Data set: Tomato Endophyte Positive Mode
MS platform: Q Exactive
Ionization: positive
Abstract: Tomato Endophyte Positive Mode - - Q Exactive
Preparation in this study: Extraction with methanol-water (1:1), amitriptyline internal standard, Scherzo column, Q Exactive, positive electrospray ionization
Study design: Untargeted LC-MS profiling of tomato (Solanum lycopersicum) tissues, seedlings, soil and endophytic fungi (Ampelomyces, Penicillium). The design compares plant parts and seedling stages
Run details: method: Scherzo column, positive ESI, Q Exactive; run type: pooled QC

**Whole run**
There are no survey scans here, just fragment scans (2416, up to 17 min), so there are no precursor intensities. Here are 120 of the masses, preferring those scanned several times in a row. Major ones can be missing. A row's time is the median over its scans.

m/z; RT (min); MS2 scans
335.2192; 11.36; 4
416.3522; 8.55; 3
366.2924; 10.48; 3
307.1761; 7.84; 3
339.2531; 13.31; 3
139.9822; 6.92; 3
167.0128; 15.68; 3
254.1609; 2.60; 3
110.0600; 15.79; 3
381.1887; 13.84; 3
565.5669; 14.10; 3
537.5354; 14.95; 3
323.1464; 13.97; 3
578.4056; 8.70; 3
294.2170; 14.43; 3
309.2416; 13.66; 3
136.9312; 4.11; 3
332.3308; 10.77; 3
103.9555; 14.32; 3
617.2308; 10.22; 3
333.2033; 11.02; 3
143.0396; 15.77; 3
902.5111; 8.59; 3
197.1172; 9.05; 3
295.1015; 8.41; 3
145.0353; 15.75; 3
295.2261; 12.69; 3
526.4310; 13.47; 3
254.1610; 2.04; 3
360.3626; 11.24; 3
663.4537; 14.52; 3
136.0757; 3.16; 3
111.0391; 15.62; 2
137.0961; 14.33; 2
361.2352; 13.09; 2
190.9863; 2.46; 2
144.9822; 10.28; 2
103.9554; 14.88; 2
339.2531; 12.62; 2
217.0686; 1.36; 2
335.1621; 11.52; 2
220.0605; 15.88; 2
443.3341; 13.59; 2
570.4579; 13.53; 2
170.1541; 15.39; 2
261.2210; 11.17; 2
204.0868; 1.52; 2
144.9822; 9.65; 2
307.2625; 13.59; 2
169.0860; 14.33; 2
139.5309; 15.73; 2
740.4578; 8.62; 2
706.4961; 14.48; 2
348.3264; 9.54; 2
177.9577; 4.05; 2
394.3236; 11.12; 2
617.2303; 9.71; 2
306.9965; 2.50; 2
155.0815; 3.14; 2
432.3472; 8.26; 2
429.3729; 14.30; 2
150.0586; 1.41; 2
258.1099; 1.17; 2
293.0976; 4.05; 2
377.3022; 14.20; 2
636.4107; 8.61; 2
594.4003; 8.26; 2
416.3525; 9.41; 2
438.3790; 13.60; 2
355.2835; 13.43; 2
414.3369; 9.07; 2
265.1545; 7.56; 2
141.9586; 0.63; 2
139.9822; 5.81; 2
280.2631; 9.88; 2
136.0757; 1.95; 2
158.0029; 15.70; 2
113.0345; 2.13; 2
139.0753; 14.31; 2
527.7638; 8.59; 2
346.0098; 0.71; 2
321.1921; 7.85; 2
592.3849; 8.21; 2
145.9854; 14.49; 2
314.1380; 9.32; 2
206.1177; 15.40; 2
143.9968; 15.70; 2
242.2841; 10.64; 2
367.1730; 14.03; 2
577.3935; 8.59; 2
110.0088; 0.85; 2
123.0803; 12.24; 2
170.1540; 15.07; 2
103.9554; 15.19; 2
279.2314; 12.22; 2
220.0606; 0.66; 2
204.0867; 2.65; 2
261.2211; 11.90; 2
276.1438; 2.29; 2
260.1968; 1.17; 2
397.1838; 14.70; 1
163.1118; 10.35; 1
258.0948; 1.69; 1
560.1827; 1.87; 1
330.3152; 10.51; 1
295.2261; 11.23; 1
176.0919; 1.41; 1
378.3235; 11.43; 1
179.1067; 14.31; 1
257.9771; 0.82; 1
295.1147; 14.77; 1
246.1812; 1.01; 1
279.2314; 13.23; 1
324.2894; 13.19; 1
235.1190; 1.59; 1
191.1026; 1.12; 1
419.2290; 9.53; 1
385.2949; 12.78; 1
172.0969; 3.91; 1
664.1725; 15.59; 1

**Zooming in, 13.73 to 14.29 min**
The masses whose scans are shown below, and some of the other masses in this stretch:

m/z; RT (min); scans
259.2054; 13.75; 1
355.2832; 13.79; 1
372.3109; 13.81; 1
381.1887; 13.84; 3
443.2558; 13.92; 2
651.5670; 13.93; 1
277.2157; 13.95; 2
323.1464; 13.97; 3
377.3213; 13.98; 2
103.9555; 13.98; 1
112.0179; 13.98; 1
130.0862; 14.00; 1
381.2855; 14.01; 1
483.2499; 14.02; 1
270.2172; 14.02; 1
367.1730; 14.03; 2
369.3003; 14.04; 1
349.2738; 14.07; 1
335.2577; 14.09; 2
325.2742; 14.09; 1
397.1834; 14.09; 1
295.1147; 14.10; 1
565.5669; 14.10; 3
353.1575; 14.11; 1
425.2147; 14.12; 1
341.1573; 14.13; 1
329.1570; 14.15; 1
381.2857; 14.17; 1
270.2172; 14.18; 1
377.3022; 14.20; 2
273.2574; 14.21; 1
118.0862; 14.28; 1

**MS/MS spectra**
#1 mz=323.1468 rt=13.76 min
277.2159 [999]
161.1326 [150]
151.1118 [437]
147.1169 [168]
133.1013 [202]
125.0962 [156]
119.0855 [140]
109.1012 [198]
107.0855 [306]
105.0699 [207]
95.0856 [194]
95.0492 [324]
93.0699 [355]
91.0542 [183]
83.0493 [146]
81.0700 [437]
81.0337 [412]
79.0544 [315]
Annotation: Assigned product ions: 151.1118 C10H15O+, 81.0700 C6H9+, 81.0337 C5H5O+. Tentative composition C15H24NaO6+. (p = 0.66)

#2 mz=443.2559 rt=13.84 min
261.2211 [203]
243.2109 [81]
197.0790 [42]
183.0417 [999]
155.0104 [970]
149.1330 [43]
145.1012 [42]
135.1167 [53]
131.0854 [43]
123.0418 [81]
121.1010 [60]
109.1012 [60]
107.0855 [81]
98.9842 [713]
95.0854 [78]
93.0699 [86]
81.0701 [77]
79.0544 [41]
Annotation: Tentative composition C23H40O6P+. Another ion of the same compound would help confirm this. (p = 0.54)

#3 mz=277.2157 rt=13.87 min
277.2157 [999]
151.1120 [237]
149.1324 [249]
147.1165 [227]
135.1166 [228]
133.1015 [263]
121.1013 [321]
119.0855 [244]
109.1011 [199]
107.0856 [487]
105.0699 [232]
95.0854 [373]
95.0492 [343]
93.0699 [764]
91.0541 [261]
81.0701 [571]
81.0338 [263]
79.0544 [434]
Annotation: Fragment formulas: 107.0856 C8H11+, 95.0854 C7H11+, 95.0492 C6H7O+, 93.0699 C7H9+, 81.0701 C6H9+, 79.0544 C6H7+. Ion formula C18H29O2+; adduct and structure open. (p = 1.00)

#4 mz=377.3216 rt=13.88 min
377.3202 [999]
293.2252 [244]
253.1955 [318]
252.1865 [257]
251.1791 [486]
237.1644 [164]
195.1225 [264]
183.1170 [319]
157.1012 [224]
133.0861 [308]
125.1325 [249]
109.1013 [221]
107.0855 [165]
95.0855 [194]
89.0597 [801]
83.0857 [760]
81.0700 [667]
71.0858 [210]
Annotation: Assigned product ions: 253.1955 C19H25+, 251.1791 C19H23+, 183.1170 C14H15+, 125.1325 C9H17+, 83.0857 C6H11+, 81.0700 C6H9+. Ion formula C28H41+; adduct and structure open. (p = 0.94). Likely class: Steroids and steroid derivatives.
Structure candidates, most likely first:
- CC(C)C(C)C=CC(C)C1CCC2C3=CC=C4C=CCCC4(C)C3=CCC21C as [M+H]+ (0.10)
- 1alpha-hydroxyvitamin D2, C=C1C(=CC=C2CCCC3(C)C2CCC3C(C)C=CC(C)C(C)C)CC(O)CC1O as [M+H-2H2O]+ (0.03)
- not listed (0.87)

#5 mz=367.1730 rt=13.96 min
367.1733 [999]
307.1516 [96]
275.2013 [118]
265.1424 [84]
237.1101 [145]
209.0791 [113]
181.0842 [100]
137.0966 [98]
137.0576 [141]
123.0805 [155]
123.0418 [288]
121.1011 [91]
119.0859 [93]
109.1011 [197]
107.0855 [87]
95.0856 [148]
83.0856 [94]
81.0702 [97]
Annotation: Losses from the precursor: C2H4O2 to 307.1516. Fragment formulas: 123.0805 C8H11O+, 123.0418 C5H8NaO2+, 109.1011 C8H13+, 95.0856 C7H11+. Ion C17H28NaO7+, likely [M+Na]+ of C17H28O7; structure open. (p = 0.75)

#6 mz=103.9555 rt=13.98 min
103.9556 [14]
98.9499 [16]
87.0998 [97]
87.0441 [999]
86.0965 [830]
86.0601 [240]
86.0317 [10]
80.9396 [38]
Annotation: No confident match or formula.

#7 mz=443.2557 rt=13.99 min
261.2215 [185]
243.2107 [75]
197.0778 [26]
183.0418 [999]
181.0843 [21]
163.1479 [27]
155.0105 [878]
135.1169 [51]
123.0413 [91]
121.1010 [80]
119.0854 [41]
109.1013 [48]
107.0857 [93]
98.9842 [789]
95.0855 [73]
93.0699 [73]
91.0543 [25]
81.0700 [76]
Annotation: Fragments with one fitting formula: 121.1010 C9H13+, 107.0857 C8H11+, 95.0855 C7H11+, 93.0699 C7H9+, 81.0700 C6H9+.

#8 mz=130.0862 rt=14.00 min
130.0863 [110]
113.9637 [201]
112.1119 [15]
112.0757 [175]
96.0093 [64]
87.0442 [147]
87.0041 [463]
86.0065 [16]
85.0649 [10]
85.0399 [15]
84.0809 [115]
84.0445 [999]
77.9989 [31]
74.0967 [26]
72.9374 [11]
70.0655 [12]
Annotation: Losses from the precursor: H2O to 112.0757, CH2O2 to 84.0809, C2H6O to 84.0445. Fragment formulas: 112.0757 C6H10NO+, 87.0442 C4H7O2+, 84.0445 C4H6NO+. Ion C6H12NO2+, likely [M+H]+ of C6H11NO2; structure open. (p = 0.86)

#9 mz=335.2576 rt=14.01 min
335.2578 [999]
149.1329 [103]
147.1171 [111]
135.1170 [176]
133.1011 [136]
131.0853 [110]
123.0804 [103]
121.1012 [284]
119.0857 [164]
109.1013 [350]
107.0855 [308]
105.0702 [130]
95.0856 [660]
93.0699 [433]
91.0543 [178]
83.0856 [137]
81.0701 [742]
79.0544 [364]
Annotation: Peaks explained: 109.1013 C8H13+, 107.0855 C8H11+, 95.0856 C7H11+, 93.0699 C7H9+, 81.0701 C6H9+, 79.0544 C6H7+. Ion formula C21H35O3+; adduct and structure open. (p = 1.00)

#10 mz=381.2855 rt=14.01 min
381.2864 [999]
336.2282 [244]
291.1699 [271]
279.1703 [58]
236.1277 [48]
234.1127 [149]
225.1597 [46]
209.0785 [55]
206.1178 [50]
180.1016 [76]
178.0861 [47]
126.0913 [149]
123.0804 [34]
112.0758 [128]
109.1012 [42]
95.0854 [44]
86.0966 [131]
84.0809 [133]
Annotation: Losses from the precursor: C2H7N to 336.2282. Tentative composition C20H37N4O3+. A better scan would help confirm this. (p = 0.68).
Structure candidates for C20H36N4O3 [M+H]+, most likely first:
- CCCCN1C(=O)C(CC(=O)NCCCN(C)C)CC(C(=O)N(C)C)=C1C (0.25)
- not listed (0.75)

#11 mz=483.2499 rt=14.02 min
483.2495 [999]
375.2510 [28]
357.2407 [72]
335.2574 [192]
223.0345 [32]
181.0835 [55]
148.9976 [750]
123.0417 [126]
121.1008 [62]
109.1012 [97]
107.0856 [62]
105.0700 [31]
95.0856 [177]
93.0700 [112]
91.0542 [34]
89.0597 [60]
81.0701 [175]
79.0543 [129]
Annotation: Peaks explained: 148.9976 C2H7NaO4P+, 123.0417 C5H8NaO2+, 95.0856 C7H11+, 93.0700 C7H9+, 81.0701 C6H9+, 79.0543 C6H7+. Tentative composition C23H41NaO7P+. (p = 0.58).
Structure candidates for C23H41O7P [M+Na]+, most likely first:
- CCC=CCC=CCC=CCCCCCCCC(=O)OCC(O)COP(=O)(O)OCC (0.47)
- not listed (0.53)

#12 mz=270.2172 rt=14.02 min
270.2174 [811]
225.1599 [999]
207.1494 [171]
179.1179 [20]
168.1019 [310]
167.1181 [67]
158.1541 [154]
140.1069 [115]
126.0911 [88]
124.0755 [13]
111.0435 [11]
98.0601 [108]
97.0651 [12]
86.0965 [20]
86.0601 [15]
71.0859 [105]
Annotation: Losses from the precursor: C2H7N to 225.1599. Fragments: 225.1599 C12H21N2O2+, 207.1494 C12H19N2O+, 168.1019 C9H14NO2+, 158.1541 C9H20NO+, 140.1069 C8H14NO+, 98.0601 C5H8NO+. Ion C14H28N3O2+, likely [M+H]+ of C14H27N3O2; structure open. (p = 0.89)

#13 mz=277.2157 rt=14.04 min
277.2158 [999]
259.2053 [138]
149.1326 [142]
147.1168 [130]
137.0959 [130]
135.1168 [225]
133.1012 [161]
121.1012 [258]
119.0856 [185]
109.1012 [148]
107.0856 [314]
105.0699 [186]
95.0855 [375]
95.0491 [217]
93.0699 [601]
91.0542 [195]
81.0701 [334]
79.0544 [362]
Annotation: Assigned ions: 95.0855 C7H11+, 93.0699 C7H9+, 81.0701 C6H9+, 79.0544 C6H7+. Ion formula C18H29O2+; adduct and structure open. (p = 1.00)

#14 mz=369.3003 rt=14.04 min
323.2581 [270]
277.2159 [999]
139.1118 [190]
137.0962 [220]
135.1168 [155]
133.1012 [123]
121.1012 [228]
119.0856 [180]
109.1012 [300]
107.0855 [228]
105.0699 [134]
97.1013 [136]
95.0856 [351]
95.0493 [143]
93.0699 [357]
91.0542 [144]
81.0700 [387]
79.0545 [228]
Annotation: Losses from the precursor: C2H6O to 323.2581. Tentative composition C22H41O4+. A better scan would help confirm this. (p = 0.82)

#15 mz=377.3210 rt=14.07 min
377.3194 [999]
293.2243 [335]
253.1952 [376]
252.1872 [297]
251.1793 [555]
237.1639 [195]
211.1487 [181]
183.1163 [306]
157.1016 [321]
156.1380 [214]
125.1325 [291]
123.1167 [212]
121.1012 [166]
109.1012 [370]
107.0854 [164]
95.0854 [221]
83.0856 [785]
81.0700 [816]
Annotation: Peaks explained: 253.1952 C19H25+, 251.1793 C19H23+, 83.0856 C6H11+, 81.0700 C6H9+. Ion formula C28H41+; adduct and structure open. (p = 0.94).
Structure candidates, most likely first:
- CC(C)C(C)C=CC(C)C1CCC2C3=CC=C4C=CCCC4(C)C3=CCC21C as [M+H]+ (0.10)
- 1alpha-hydroxyvitamin D2, C=C1C(=CC=C2CCCC3(C)C2CCC3C(C)C=CC(C)C(C)C)CC(O)CC1O as [M+H-2H2O]+ (0.03)
- not listed (0.87)

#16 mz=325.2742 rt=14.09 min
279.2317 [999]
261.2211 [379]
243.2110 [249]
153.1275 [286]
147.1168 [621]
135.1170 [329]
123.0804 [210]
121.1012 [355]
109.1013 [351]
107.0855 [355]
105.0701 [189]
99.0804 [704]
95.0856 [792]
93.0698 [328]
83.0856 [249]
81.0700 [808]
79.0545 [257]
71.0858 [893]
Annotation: Losses from the precursor: C2H6O to 279.2317. Assigned ions: 279.2317 C18H31O2+, 147.1168 C11H15+, 99.0804 C6H11O+, 95.0856 C7H11+, 81.0700 C6H9+, 71.0858 C5H11+. Ion C20H37O3+, likely [M+H]+ of C20H36O3; structure open. (p = 0.84)

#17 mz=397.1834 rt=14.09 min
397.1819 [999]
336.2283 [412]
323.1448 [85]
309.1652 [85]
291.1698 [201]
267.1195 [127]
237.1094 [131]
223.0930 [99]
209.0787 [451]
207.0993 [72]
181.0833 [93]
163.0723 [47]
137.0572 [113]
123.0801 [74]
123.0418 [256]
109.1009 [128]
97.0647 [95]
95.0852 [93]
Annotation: Assigned ions: 267.1195 C12H20NaO5+, 237.1094 C11H18NaO4+, 209.0787 C9H14NaO4+, 137.0572 C6H10NaO2+, 123.0418 C5H8NaO2+, 109.1009 C8H13+. Tentative composition C18H30NaO8+. (p = 0.56)

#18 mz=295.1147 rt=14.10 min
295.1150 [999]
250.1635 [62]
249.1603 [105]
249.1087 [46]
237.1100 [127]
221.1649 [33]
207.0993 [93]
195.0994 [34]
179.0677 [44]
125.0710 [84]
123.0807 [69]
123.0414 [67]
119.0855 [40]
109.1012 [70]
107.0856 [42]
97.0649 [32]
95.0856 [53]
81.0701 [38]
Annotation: Losses from the precursor: CH2O2 to 249.1087. Tentative composition C11H15N6O4+. The call may need more than this one scan. (p = 0.61).
Structure candidates for C11H14N6O4 [M+H]+, most likely first:
- NC(=O)Nc1ncnc2c1ncn2C1CC(O)C(CO)O1 (0.12)
- not listed (0.88)

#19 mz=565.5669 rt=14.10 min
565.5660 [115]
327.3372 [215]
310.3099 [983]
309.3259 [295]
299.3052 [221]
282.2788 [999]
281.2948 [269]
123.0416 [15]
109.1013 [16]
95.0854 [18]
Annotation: Assigned ions: 310.3099 C20H40NO+, 282.2788 C18H36NO+. Likely N-[2-(hexadecanoylamino)ethyl]octadecanamide, CCCCCCCCCCCCCCCCCC(=O)NCCNC(=O)CCCCCCCCCCCCCCC or a close isomer (C36H72N2O2, [M+H]+). (p = 0.73) Likely class: Fatty Acyls.

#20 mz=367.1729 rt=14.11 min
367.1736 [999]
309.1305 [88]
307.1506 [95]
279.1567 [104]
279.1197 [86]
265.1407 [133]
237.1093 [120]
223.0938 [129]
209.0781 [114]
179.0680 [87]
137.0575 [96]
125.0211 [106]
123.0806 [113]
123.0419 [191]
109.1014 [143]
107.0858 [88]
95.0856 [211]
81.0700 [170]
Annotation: Losses from the precursor: C2H4O2 to 307.1506. Peaks explained: 123.0419 C5H8NaO2+, 95.0856 C7H11+, 81.0700 C6H9+. Ion C17H28NaO7+, likely [M+Na]+ of C17H28O7; structure open. (p = 0.75)

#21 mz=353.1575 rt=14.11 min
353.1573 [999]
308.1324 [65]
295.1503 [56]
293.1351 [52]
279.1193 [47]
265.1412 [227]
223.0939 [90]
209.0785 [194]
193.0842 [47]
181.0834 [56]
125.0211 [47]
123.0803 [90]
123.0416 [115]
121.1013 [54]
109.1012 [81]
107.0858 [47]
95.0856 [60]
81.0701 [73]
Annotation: Tentative composition C16H26NaO7+. The call may need more than this one scan. (p = 0.60)

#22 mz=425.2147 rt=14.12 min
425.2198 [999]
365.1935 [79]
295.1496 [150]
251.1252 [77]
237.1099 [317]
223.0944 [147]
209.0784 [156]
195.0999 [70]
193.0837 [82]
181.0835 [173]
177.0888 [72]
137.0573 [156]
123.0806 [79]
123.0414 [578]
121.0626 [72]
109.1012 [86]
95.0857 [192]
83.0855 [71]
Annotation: Losses from the precursor: C2H4O2 to 365.1935. Fragments with one fitting formula: 123.0806 C8H11O+, 109.1012 C8H13+, 95.0857 C7H11+, 83.0855 C6H11+. Ranked ion formulas (unconfirmed): C20H34NaO8+, score 0.15.

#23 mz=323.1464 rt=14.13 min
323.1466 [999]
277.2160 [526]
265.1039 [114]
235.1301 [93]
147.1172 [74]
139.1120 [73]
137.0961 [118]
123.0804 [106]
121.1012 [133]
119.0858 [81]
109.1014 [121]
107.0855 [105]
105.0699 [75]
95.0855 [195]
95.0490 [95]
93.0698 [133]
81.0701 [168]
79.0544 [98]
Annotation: Tentative composition C15H24NaO6+. (p = 0.66)

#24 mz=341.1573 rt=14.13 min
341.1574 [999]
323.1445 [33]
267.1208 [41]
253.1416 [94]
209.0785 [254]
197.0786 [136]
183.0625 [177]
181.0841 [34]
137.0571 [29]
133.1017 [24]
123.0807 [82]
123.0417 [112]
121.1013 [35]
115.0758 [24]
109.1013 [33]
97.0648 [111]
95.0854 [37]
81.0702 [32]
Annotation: Tentative composition C15H26NaO7+. (p = 0.60)

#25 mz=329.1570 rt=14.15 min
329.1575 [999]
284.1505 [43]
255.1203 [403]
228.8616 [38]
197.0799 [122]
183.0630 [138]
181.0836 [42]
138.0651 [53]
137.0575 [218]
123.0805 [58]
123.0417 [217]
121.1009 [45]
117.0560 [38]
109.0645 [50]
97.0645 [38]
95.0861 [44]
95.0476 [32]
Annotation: Peaks explained: 255.1203 C11H20NaO5+, 183.0630 C7H12NaO4+, 137.0575 C6H10NaO2+, 123.0417 C5H8NaO2+. Ion C14H26NaO7+, likely [M+Na]+ of C14H26O7; structure open. (p = 0.80)

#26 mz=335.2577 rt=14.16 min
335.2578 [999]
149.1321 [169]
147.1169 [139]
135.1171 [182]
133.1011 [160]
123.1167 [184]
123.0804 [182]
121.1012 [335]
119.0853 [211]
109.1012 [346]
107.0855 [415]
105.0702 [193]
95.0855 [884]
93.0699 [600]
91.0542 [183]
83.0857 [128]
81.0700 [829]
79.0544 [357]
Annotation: Fragments: 107.0855 C8H11+, 95.0855 C7H11+, 93.0699 C7H9+, 81.0700 C6H9+. Ion formula C21H35O3+; adduct and structure open. (p = 1.00)

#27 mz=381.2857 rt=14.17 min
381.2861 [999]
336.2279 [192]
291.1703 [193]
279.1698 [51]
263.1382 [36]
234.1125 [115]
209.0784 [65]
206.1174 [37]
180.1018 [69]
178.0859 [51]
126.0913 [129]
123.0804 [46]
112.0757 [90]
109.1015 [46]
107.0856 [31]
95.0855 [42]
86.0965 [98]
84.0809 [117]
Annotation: Losses from the precursor: C2H7N to 336.2279. Fragments with one fitting formula: 109.1015 C8H13+, 107.0856 C8H11+, 95.0855 C7H11+, 86.0965 C5H12N+, 84.0809 C5H10N+. Ranked ion formulas (unconfirmed): C20H37N4O3+, score 0.10.

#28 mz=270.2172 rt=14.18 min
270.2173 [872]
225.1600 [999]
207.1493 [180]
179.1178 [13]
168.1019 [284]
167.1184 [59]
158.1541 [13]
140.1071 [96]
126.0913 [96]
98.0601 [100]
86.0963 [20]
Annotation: Fragment formulas: 225.1600 C12H21N2O2+, 168.1019 C9H14NO2+. Ion C14H28N3O2+, likely [M+H]+ of C14H27N3O2; structure open. (p = 0.90)

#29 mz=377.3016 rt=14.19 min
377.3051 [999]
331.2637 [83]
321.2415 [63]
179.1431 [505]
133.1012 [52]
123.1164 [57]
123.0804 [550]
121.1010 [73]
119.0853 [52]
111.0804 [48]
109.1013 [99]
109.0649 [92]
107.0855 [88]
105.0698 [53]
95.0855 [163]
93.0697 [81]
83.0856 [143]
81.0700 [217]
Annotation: Fragments with one fitting formula: 109.1013 C8H13+, 107.0855 C8H11+, 95.0855 C7H11+, 83.0856 C6H11+, 81.0700 C6H9+.

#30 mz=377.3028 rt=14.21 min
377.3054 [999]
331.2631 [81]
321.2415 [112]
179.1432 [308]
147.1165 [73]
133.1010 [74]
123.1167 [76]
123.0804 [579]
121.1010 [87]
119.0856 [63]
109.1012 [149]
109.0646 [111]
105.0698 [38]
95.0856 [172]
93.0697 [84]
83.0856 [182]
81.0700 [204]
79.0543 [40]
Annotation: Losses from the precursor: C4H8 to 321.2415. Assigned product ions: 179.1432 C12H19O+, 123.0804 C8H11O+, 83.0856 C6H11+, 81.0700 C6H9+. Ion C24H41O3+, likely [M+H]+ of C24H40O3; structure open. (p = 0.85).
Structure candidates for C24H40O3 [M+H]+, most likely first:
- CCCCCc1oc(C=CCCCCCCCCC(=O)OCC)c(C)c1C (in silico) (0.16)
- not listed (0.84)

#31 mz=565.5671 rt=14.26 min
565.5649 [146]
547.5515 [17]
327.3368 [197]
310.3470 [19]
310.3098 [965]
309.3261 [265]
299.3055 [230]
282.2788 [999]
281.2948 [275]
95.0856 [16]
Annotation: Fragment formulas: 327.3368 C20H43N2O+, 310.3098 C20H40NO+, 309.3261 C20H41N2+, 299.3055 C18H39N2O+, 282.2788 C18H36NO+, 281.2948 C18H37N2+. Likely N-[2-(hexadecanoylamino)ethyl]octadecanamide, CCCCCCCCCCCCCCCCCC(=O)NCCNC(=O)CCCCCCCCCCCCCCC or a close isomer (C36H72N2O2, [M+H]+). (p = 0.73)

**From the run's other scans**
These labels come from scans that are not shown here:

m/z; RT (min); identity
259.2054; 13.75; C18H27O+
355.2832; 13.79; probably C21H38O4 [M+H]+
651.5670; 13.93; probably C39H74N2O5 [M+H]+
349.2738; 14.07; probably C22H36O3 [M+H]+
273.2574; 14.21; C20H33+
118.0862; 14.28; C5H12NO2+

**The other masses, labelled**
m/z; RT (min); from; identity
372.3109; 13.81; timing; probably [M+NH4]+ of the molecule that gives 355.2832 (C21H38O4)
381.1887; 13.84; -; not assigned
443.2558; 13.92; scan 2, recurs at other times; tentatively C23H40O6P+ (perhaps background, or a peak's tail)
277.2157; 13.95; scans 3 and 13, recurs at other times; C18H29O2+ (perhaps background, or a peak's tail)
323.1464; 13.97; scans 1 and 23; tentatively C15H24NaO6+
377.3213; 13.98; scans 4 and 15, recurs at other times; C28H41+ (perhaps background, or a peak's tail)
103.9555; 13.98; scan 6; not assigned
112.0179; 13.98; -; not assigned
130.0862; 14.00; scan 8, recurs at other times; probably C6H11NO2 [M+H]+ (perhaps background, or a peak's tail)
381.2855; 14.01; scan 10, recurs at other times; tentatively C20H37N4O3+ (perhaps background, or a peak's tail)
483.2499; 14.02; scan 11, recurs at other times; tentatively C23H41NaO7P+ (perhaps background, or a peak's tail)
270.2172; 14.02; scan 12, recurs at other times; probably C14H27N3O2 [M+H]+ (perhaps background, or a peak's tail)
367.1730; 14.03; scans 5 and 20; probably C17H28O7 [M+Na]+
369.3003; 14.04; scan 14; tentatively C22H41O4+
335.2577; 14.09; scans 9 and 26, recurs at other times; C21H35O3+ (perhaps background, or a peak's tail)
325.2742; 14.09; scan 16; probably C20H36O3 [M+H]+
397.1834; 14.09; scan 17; tentatively C18H30NaO8+
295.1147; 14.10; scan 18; tentatively C11H15N6O4+
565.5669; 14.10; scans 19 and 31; likely N-[2-(hexadecanoylamino)ethyl]octadecanamide or an isomer, C36H72N2O2 [M+H]+, usually a lab contaminant
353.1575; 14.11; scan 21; tentatively C16H26NaO7+
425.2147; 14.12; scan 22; not assigned
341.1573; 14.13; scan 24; tentatively C15H26NaO7+
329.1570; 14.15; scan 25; probably C14H26O7 [M+Na]+
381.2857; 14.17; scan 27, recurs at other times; not assigned (perhaps background, or a peak's tail)
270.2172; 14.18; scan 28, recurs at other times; probably C14H27N3O2 [M+H]+ (perhaps background, or a peak's tail)
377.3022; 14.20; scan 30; probably C24H40O3 [M+H]+

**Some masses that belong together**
- At 13.79 min, 2 masses probably come from one molecule, C21H38O4: 355.2832 [M+H]+ and 372.3109 [M+NH4]+.